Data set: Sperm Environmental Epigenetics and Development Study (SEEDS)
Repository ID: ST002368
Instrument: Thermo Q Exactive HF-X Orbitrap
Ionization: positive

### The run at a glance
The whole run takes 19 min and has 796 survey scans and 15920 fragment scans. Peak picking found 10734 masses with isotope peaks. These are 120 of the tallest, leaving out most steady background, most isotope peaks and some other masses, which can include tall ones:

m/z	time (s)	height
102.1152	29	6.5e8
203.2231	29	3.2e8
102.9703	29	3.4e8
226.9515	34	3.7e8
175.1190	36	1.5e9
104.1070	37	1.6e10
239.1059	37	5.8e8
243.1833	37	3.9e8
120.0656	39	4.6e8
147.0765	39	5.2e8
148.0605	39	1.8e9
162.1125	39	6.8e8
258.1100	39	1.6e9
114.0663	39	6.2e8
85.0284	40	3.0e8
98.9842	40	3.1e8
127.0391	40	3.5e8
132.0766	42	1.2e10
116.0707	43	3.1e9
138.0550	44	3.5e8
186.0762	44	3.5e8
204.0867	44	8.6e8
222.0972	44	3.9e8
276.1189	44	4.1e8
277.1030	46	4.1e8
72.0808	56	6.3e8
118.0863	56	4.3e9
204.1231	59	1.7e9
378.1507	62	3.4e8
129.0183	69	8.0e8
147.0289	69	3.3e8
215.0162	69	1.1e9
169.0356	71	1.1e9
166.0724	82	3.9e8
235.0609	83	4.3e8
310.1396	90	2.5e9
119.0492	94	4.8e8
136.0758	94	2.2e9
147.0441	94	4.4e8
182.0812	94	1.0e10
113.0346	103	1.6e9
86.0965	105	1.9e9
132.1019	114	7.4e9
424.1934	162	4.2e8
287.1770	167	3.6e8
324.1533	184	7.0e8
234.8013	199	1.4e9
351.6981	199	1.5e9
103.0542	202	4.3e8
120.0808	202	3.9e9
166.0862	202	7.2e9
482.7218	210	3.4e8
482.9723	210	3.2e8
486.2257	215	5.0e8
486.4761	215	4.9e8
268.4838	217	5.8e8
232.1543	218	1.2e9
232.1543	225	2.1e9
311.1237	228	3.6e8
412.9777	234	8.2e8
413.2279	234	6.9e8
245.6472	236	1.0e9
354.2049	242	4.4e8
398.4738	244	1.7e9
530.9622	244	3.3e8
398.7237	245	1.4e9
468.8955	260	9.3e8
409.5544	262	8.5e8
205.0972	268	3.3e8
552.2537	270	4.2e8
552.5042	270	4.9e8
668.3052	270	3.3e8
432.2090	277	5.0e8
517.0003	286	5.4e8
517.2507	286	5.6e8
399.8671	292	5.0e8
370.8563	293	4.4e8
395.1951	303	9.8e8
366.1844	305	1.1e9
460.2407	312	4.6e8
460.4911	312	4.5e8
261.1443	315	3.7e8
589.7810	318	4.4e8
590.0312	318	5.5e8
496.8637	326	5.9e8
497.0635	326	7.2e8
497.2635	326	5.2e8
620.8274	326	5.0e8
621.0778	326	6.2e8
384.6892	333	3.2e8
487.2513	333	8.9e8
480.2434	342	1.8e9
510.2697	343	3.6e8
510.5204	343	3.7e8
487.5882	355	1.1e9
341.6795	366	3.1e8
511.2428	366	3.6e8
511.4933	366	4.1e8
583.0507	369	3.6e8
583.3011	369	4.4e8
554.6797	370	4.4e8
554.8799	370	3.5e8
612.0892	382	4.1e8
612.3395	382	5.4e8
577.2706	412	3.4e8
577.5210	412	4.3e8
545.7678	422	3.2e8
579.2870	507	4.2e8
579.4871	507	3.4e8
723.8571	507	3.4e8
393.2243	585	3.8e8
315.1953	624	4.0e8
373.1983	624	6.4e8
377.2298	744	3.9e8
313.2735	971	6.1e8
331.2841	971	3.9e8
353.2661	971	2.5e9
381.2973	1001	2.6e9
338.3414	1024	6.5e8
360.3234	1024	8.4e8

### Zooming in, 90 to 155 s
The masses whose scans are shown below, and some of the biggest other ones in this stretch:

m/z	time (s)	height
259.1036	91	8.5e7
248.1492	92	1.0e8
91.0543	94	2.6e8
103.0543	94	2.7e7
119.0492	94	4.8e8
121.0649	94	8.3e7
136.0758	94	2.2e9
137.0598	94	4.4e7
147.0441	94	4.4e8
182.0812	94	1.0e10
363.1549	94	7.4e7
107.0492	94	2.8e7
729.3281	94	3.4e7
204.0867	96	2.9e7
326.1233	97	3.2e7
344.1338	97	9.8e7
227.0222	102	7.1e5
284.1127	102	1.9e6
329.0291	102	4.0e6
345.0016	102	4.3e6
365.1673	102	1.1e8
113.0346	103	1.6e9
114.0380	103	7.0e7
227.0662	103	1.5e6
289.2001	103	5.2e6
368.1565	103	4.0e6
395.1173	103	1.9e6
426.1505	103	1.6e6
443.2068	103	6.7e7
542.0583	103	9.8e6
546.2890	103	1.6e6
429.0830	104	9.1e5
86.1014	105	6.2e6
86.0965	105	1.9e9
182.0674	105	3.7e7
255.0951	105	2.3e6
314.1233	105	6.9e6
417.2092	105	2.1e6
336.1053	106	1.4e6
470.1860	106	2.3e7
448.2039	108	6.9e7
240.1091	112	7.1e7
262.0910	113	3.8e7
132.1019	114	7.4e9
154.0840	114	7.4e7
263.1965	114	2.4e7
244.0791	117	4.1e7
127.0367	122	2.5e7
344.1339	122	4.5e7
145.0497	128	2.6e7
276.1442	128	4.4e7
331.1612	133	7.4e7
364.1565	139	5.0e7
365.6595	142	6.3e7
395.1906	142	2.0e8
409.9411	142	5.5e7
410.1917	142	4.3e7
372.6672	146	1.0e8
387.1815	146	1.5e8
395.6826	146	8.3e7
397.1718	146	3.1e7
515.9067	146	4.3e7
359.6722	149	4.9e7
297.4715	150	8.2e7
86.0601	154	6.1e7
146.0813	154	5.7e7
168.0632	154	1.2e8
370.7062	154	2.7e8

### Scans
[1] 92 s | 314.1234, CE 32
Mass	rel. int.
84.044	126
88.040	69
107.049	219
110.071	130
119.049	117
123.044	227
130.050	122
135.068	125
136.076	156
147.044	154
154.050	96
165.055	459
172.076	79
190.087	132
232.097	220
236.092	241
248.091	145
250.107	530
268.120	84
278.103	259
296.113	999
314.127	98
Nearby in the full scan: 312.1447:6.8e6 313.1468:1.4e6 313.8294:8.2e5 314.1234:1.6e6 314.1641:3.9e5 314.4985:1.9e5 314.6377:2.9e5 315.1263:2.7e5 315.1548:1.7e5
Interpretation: Ion C14H20NO7+, likely [M+H]+ of C14H19NO7; structure open. Class: Carboxylic acids and derivatives.
Fragment ions: m/z 84.044 C4H6NO+; m/z 88.040 C3H6NO2+; m/z 107.049 C7H7O+; m/z 119.049 C8H7O+; m/z 123.044 C7H7O2+; m/z 130.050 C5H8NO3+; m/z 135.068 C8H9NO+•; m/z 136.076 C8H10NO+; m/z 147.044 C9H7O2+; m/z 154.050 C7H8NO3+; m/z 165.055 C9H9O3+; m/z 172.076 C11H10NO+; m/z 190.087 C11H12NO2+; m/z 232.097 C13H14NO3+; m/z 236.092 C12H14NO4+ (C2H6O3 lost); m/z 248.091 C13H14NO4+; m/z 250.107 C13H16NO4+ (CH2O2 + H2O lost); m/z 278.103 C14H16NO5+ (2 H2O lost); m/z 296.113 C14H18NO6+ (H2O lost); m/z 314.127 precursor

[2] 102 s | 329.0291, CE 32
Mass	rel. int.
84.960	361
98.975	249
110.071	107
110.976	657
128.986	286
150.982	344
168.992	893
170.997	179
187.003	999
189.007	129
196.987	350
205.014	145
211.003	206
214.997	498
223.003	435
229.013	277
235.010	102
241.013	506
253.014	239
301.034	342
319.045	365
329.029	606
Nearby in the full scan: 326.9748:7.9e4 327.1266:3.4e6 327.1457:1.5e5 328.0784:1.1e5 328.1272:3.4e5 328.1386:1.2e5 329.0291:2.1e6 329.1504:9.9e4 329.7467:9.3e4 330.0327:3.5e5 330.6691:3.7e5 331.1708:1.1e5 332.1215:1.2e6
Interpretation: Probably not a sample metabolite as such: calcium adduct ion, CaC10H13N2O8+.

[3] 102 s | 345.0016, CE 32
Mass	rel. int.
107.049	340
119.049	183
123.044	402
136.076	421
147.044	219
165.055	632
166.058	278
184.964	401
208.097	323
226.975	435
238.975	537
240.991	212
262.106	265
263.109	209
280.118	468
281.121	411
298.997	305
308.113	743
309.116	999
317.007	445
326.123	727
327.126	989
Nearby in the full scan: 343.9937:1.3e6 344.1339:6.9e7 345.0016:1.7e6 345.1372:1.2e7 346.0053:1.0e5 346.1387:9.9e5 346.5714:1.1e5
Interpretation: Reads as inorganic or metal-containing ion. This scan alone may not settle the call. The spectrum may be mixed.

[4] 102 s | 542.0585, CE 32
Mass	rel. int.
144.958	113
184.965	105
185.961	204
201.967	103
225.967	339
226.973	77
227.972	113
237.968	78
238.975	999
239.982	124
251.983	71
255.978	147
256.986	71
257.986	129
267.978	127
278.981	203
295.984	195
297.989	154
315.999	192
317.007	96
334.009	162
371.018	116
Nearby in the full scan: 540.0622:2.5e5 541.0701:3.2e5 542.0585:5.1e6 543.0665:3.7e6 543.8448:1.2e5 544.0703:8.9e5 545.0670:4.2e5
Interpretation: Reads as inorganic or metal-containing ion.

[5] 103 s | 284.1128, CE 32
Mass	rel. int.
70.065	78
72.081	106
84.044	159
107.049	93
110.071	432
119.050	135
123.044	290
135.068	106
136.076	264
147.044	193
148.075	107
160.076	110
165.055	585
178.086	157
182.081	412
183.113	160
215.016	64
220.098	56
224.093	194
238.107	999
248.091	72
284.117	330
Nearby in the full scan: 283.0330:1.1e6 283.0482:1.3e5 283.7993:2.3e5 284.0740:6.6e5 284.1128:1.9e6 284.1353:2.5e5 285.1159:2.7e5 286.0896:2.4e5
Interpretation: Ion C13H18NO6+, likely [M+H]+ of C13H17NO6; structure open. Class: Carboxylic acids and derivatives.
Candidates for C13H17NO6 [M+H]+, with the chance of each: O=C(O)CC(O)CNC(Cc1ccc(O)cc1)C(=O)O (in silico) (0.15); O=C(CNC(Cc1ccc(O)cc1)C(=O)O)C(O)CO (in silico) (0.03); none of these (0.82)
Fragment ions: m/z 70.065 C4H8N+; m/z 72.081 C4H10N+; m/z 84.044 C4H6NO+; m/z 107.049 C7H7O+; m/z 119.050 C8H7O+; m/z 123.044 C7H7O2+; m/z 135.068 C8H9NO+•; m/z 136.076 C8H10NO+; m/z 147.044 C9H7O2+; m/z 148.075 C9H10NO+; m/z 160.076 C10H10NO+; m/z 165.055 C9H9O3+; m/z 178.086 C10H12NO2+; m/z 182.081 C9H12NO3+; m/z 220.098 C12H14NO3+ (CH2O2 + H2O lost); m/z 224.093 C11H14NO4+ (C2H4O2 lost); m/z 238.107 C12H16NO4+ (CH2O2 lost)

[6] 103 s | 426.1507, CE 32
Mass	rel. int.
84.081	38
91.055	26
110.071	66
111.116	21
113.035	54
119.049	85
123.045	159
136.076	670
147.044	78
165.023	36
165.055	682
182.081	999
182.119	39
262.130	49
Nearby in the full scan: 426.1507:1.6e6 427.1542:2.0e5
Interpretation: Candidate ion formulas, none certain: C18H24N3O9+ 0.81; C17H22F2N7O2S+ 0.08. Top candidate: [M+H]+ of C18H23N3O9. Under C18H24N3O9+: fragments: 182.081 C9H12NO3+, 165.055 C9H9O3+, 147.044 C9H7O2+, 136.076 C8H10NO+, 123.045 C7H7O2+, 119.049 C8H7O+, 113.035 C4H5N2O2+, 110.071 C5H8N3+.

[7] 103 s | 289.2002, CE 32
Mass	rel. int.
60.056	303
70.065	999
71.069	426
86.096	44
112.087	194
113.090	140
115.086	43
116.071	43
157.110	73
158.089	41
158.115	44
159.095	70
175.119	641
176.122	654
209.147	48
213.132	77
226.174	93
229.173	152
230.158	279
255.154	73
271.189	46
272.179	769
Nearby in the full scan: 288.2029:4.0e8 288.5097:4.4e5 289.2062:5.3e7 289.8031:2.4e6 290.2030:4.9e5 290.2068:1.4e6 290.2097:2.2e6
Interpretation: Fragments with one fitting formula: 112.087 C5H10N3+, 70.065 C4H8N+. Often a marker: 70.065 (proline immonium); isomers are possible. The spectrum may be mixed.

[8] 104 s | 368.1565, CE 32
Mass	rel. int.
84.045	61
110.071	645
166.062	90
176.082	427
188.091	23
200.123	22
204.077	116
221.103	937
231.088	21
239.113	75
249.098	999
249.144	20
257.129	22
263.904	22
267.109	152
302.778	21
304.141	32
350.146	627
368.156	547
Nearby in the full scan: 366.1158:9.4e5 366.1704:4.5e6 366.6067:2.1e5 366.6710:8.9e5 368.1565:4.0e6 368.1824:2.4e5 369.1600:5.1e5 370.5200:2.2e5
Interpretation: Composition C15H22N5O6+; not identified further. Class: Polypeptides.
Candidates, with the chance of each: CC(O)C(NC(=O)C(Cc1cnc[nH]1)NC(=O)C(N)CCC(=O)O)C(=O)O as [M+H-H2O]+ (0.18); O=C1CCC(C(=O)NC(Cc2cnc[nH]2)C(=O)NC(CCO)C(=O)O)N1 as [M+H]+ (in silico) (0.03); none of these (0.79)
Fragment ions: m/z 84.045 C4H6NO+; m/z 110.071 C5H8N3+; m/z 166.062 C7H8N3O2+; m/z 176.082 C9H10N3O+; m/z 204.077 C10H10N3O2+; m/z 221.103 C10H13N4O2+; m/z 239.113 C10H15N4O3+; m/z 249.098 C11H13N4O3+; m/z 267.109 C11H15N4O4+; m/z 350.146 C15H20N5O5+ (H2O lost); m/z 368.156 precursor

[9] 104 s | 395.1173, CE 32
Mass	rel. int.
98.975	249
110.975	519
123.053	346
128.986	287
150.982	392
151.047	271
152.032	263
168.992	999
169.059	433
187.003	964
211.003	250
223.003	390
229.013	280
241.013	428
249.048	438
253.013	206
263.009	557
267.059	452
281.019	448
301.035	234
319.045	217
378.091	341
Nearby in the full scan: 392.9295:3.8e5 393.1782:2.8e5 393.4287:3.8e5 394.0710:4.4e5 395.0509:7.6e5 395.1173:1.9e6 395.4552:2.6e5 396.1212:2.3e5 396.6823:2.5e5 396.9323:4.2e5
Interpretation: Precursor loses NH3 to 378.091.

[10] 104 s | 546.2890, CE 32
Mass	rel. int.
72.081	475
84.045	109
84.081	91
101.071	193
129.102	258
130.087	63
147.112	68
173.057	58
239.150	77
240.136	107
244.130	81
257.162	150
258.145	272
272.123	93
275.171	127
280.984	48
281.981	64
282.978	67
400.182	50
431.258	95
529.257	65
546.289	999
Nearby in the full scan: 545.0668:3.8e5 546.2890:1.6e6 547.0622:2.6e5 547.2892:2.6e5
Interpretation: Ion C22H40N7O9+, likely [M+H]+ of C22H39N7O9; structure open. Class: Polypeptides.
Candidates for C22H39N7O9 [M+H]+, with the chance of each: CC(C)C(NC(=O)CNC(=O)C(N)CC(=O)O)C(=O)NC(CCC(N)=O)C(=O)NC(CCCCN)C(=O)O (in silico) (0.21); none of these (0.79)
Fragment ions: m/z 72.081 C4H10N+; m/z 84.045 C4H6NO+; m/z 84.081 C5H10N+; m/z 101.071 C4H9N2O+; m/z 129.102 C6H13N2O+; m/z 130.087 C6H12NO2+; m/z 147.112 C6H15N2O2+; m/z 239.150 C11H19N4O2+; m/z 244.130 C10H18N3O4+; m/z 257.162 C11H21N4O3+; m/z 258.145 C11H20N3O4+; m/z 272.123 C9H16N6O4+•; m/z 400.182 C16H26N5O7+; m/z 546.289 precursor

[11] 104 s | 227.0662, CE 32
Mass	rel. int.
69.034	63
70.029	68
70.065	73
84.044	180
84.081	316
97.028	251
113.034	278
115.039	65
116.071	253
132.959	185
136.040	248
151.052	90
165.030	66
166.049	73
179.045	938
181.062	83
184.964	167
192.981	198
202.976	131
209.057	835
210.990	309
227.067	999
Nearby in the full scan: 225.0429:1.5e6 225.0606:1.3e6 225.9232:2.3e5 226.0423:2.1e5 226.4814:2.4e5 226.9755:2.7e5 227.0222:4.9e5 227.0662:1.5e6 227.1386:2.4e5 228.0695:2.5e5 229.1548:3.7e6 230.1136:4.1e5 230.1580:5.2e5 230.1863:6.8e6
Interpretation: Ion C9H11N2O5+, likely [M+H]+ of C9H10N2O5; structure open.
Candidates for C9H10N2O5 [M+H]+, with the chance of each: O=c1ccn2c(n1)OC1C(O)C(CO)OC12 (0.14); O=c1ccn2c(n1)OC1C(CO)OC2C1O (0.10); none of these (0.76)
Fragment ions: m/z 69.034 C4H5O+; m/z 70.029 C3H4NO+; m/z 70.065 C4H8N+; m/z 84.044 C4H6NO+; m/z 97.028 C5H5O2+; m/z 113.034 C4H5N2O2+; m/z 136.040 C7H6NO2+ (C2H5NO3 lost); m/z 165.030 C7H5N2O3+ (C2H6O2 lost); m/z 166.049 C8H8NO3+ (CH3NO2 lost); m/z 179.045 C8H7N2O3+ (CH4O2 lost); m/z 181.062 C8H9N2O3+ (CH2O2 lost); m/z 209.057 C9H9N2O4+ (H2O lost); m/z 227.067 precursor

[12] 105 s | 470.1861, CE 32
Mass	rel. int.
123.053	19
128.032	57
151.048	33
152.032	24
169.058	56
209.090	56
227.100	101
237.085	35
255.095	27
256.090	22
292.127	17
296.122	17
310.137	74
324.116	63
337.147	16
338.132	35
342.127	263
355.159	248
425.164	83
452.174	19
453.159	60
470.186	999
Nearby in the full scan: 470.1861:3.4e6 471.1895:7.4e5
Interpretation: Ion C17H29N5NaO9+, likely [M+Na]+ of C17H29N5O9; structure open.
Candidates for C17H29N5O9 [M+Na]+, with the chance of each: CC(C)C(NC(=O)C(N)CC(=O)O)C(=O)NC(CO)C(=O)NC(CCC(N)=O)C(=O)O (in silico) (0.14); none of these (0.86)
Fragment ions: m/z 123.053 C4H8N2NaO+; m/z 128.032 C3H7NNaO3+; m/z 151.048 C5H8N2NaO2+; m/z 152.032 C5H7NNaO3+; m/z 169.058 C5H10N2NaO3+; m/z 209.090 C8H14N2NaO3+; m/z 227.100 C8H16N2NaO4+; m/z 237.085 C9H14N2NaO4+; m/z 255.095 C9H16N2NaO5+; m/z 256.090 C8H15N3NaO5+; m/z 292.127 C12H19N3NaO4+; m/z 296.122 C11H19N3NaO5+; m/z 337.147 C12H26NaO9+; m/z 338.132 C13H21N3NaO6+; m/z 355.159 C13H24N4NaO6+; m/z 425.164 C16H26N4NaO8+ (CH3NO lost); m/z 452.174 C17H27N5NaO8+ (H2O lost); m/z 453.159 C17H26N4NaO9+ (NH3 lost); m/z 470.186 precursor

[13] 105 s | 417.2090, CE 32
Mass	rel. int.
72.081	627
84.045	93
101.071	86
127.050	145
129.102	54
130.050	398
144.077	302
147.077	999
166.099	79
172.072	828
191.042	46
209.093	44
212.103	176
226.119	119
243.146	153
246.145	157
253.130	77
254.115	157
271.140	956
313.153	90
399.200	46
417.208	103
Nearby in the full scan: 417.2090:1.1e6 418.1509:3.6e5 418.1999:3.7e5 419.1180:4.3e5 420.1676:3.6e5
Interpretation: Ion C16H29N6O7+, likely [M+H]+ of C16H28N6O7; structure open. Class: Polypeptides.
Candidates for C16H28N6O7 [M+H]+, with the chance of each: CC(C)C(NC(=O)CNC(=O)C(N)CC(N)=O)C(=O)NC(CCC(N)=O)C(=O)O (in silico) (0.18); none of these (0.82)
Fragment ions: m/z 72.081 C4H10N+; m/z 84.045 C4H6NO+; m/z 101.071 C4H9N2O+; m/z 127.050 C5H7N2O2+; m/z 129.102 C6H13N2O+; m/z 130.050 C5H8NO3+; m/z 144.077 C5H10N3O2+; m/z 147.077 C5H11N2O3+; m/z 172.072 C6H10N3O3+; m/z 191.042 C4H7N4O5+; m/z 209.093 C10H13N2O3+; m/z 212.103 C9H14N3O3+; m/z 226.119 C10H16N3O3+; m/z 243.146 C10H19N4O3+; m/z 246.145 C10H20N3O4+; m/z 253.130 C11H17N4O3+; m/z 254.115 C11H16N3O4+; m/z 271.140 C11H19N4O4+; m/z 399.200 C16H27N6O6+ (H2O lost); m/z 417.208 precursor

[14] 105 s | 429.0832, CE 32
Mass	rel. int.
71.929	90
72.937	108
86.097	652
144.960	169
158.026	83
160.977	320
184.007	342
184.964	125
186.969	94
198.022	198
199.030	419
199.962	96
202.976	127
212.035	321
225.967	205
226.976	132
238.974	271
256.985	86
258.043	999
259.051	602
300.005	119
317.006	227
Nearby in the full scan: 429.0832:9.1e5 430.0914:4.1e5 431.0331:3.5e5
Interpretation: Probably not a sample metabolite as such: iron adduct ion, FeC15H23N3O8+.

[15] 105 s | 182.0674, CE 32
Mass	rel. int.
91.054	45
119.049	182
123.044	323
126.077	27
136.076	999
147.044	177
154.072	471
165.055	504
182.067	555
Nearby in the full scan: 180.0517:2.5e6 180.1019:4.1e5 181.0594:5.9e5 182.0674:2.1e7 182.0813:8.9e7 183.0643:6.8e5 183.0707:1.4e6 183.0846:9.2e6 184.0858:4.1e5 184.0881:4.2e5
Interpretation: Composition C6H8N5O2+; not identified further. This scan alone may not settle the call. The spectrum may be mixed.

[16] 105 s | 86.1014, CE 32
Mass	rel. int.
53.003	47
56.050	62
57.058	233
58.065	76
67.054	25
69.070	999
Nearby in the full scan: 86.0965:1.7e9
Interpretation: Unknown. The spectrum may be mixed.

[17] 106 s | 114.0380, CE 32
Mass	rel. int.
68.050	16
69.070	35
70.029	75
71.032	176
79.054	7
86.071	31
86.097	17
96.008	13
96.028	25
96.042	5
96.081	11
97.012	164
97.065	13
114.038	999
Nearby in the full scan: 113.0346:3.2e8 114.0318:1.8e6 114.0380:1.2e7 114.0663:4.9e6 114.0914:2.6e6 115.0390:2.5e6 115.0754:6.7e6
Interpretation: Composition C4H5N2O2+; not identified further. What was isolated is the M+1 isotope of that ion.

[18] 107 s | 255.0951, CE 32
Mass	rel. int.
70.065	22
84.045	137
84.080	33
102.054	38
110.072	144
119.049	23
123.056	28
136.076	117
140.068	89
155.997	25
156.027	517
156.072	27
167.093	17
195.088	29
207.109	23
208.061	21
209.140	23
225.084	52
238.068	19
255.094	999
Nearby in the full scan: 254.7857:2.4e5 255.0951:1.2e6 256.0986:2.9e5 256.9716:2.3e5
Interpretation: Appears at about the same time as scan 12, whose fragments include this mass, so it may be a piece broken off in the ion source. From this scan alone: Tentatively Aspartyl-Valine, CC(C)C(NC(=O)C(N)CC(=O)O)C(=O)O or a related isomer (C9H16N2O5, [M+Na]+). Class: Carboxylic acids and derivatives.
Fragment ions: m/z 70.065 C4H8N+; m/z 84.045 C4H6NO+; m/z 84.080 C5H10N+; m/z 102.054 C4H8NO2+; m/z 119.049 C8H7O+; m/z 123.056 C6H7N2O+; m/z 136.076 C8H10NO+; m/z 140.068 C5H11NNaO2+; m/z 156.027 C4H7NNaO4+ (C5H9NO lost); m/z 225.084 C8H14N2NaO4+ (CH2O lost); m/z 255.094 precursor

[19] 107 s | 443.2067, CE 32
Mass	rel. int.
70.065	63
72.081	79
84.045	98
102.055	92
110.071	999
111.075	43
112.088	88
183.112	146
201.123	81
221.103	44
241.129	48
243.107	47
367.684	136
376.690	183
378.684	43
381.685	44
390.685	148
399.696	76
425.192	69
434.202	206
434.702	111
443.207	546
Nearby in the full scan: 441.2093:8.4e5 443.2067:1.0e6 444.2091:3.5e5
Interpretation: Reads as multiply charged ion. This ion alone may not settle the call.

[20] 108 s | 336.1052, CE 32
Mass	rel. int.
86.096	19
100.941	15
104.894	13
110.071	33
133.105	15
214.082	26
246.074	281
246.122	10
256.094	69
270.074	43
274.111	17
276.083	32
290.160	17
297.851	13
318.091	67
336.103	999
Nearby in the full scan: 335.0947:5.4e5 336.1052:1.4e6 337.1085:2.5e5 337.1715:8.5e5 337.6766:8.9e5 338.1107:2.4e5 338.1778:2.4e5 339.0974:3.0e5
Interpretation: This mass peaks at the same time as that of scan 1, and the two masses fit one molecule, C14H19NO7, as [M+H]+ there and [M+Na]+ here. Without that clue: Precursor loses C2H4O2 to 276.083. Candidate ion formulas, none certain: C14H19NNaO7+ 0.56. Top candidate: [M+Na]+ of C14H19NO7. Under C14H19NNaO7+: assigned ions: 256.094 C13H15NNaO3+, 246.074 C11H13NNaO4+, 86.096 C5H12N+.

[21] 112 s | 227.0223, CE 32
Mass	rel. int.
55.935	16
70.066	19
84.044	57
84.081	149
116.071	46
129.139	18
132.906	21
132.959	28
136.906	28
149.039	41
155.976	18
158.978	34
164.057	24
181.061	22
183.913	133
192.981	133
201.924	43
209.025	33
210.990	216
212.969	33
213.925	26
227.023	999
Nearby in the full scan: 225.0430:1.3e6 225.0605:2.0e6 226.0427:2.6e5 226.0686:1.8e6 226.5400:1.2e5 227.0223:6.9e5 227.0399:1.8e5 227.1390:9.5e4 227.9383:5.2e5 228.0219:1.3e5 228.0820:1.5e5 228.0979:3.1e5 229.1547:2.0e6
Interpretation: Reads as metal adduct ion.

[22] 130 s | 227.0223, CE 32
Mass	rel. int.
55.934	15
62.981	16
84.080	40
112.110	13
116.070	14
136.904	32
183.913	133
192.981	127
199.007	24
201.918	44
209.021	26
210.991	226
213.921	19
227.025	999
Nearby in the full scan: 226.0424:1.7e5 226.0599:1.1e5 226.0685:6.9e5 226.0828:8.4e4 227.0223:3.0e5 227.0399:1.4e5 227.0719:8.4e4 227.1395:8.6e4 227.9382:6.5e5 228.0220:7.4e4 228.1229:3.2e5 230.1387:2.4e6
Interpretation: Reads as inorganic or metal-containing ion. The spectrum may be mixed.

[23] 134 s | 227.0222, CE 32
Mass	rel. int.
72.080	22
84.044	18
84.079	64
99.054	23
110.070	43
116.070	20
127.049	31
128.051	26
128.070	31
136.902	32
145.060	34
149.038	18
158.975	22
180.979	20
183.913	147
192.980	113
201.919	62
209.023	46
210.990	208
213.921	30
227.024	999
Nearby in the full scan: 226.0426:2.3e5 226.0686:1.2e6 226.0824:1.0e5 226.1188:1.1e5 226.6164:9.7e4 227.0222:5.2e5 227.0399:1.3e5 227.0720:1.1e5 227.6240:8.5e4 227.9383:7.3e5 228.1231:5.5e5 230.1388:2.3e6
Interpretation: Reads as inorganic or metal-containing ion. This scan alone may not settle the call.

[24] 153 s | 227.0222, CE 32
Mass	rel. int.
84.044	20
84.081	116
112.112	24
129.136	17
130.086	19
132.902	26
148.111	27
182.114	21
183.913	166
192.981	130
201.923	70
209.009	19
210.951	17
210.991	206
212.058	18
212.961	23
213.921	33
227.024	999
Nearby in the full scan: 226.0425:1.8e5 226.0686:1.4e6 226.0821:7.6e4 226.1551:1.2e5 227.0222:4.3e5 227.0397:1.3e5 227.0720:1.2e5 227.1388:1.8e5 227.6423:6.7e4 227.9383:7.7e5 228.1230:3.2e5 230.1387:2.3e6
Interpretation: Reads as metal adduct ion. The spectrum may be mixed.

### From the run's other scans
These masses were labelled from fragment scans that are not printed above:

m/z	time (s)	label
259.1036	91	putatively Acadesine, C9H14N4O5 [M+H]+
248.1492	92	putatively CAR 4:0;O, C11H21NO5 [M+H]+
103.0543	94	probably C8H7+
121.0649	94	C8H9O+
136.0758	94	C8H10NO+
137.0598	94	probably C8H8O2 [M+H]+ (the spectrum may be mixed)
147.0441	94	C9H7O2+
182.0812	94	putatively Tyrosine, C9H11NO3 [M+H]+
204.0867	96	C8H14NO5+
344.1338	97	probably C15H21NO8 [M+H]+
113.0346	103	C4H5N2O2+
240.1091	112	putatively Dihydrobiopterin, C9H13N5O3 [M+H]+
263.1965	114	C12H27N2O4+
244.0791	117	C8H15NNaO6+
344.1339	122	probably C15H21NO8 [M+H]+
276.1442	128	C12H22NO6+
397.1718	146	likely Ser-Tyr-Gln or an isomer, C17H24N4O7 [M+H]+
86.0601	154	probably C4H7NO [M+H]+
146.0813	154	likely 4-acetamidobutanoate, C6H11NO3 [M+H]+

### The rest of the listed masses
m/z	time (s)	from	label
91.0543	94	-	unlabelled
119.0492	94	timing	probably [M+H-H2O]+ of the molecule that gives 137.0598 (C8H8O2)
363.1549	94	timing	probably [2M+H]+ of the molecule that gives 182.0812 (putatively Tyrosine)
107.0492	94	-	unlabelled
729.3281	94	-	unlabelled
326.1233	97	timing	probably [M+H-H2O]+ of the molecule that gives 344.1338 (C15H21NO8)
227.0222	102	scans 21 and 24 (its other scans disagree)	probably a metal adduct ion
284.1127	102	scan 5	probably C13H17NO6 [M+H]+
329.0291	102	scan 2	probably a calcium adduct ion
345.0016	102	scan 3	probably an inorganic or metal-containing ion
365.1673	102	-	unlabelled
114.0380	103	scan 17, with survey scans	probably an isotope peak of 113.0346
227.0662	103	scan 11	probably C9H10N2O5 [M+H]+
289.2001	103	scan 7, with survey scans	probably an isotope peak of 288.2029
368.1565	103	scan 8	C15H22N5O6+
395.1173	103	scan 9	unlabelled
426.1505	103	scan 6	unlabelled
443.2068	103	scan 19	probably a multiply charged ion
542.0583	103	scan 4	probably an inorganic or metal-containing ion
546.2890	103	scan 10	probably C22H39N7O9 [M+H]+
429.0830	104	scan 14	probably an iron adduct ion
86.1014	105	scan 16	unlabelled
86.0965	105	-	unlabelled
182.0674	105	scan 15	probably C6H8N5O2+ (the spectrum may be mixed)
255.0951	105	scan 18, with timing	tentatively Aspartyl-Valine or an isomer, C9H16N2O5 [M+Na]+, though it may just be an in-source fragment of the molecule that gives 470.1860 (C17H29N5O9)
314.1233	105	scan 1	probably C14H19NO7 [M+H]+
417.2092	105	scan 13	probably C16H28N6O7 [M+H]+
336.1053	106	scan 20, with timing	probably [M+Na]+ of the molecule that gives 314.1233 (C14H19NO7)
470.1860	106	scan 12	probably C17H29N5O9 [M+Na]+
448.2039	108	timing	probably [M+H]+ of the molecule that gives 470.1860 (C17H29N5O9)
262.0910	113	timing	probably [M+Na]+ of the molecule that gives 240.1091 (putatively Dihydrobiopterin)
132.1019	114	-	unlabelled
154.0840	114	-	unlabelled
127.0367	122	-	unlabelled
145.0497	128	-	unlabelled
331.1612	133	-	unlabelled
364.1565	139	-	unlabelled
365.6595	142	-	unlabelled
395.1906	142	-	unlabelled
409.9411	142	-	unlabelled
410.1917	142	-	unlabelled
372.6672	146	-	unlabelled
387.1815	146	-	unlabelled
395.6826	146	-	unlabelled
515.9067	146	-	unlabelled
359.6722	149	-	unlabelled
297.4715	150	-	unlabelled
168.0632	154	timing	probably [M+Na]+ of the molecule that gives 146.0813 (likely 4-acetamidobutanoate)
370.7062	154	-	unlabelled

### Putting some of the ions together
- At 94 s, 2 masses probably come from one molecule, putatively Tyrosine (C9H11NO3): 182.0812 [M+H]+ and 363.1549 [2M+H]+.
- At 94 s, 2 masses probably come from one molecule, C8H8O2: 137.0598 [M+H]+ and 119.0492 [M+H-H2O]+.
- At 97 s, 2 masses probably come from one molecule, C15H21NO8: 344.1338 [M+H]+ and 326.1233 [M+H-H2O]+.
- At 105 s, 2 masses probably come from one molecule, C14H19NO7: 314.1233 [M+H]+ and 336.1053 [M+Na]+.
- At 106 s, 2 masses probably come from one molecule, C17H29N5O9: 470.1860 [M+Na]+ and 448.2039 [M+H]+.
- At 112 s, 2 masses probably come from one molecule, putatively Dihydrobiopterin (C9H13N5O3): 240.1091 [M+H]+ and 262.0910 [M+Na]+.
- At 154 s, 2 masses probably come from one molecule, likely 4-acetamidobutanoate (C6H11NO3): 146.0813 [M+H]+ and 168.0632 [M+Na]+.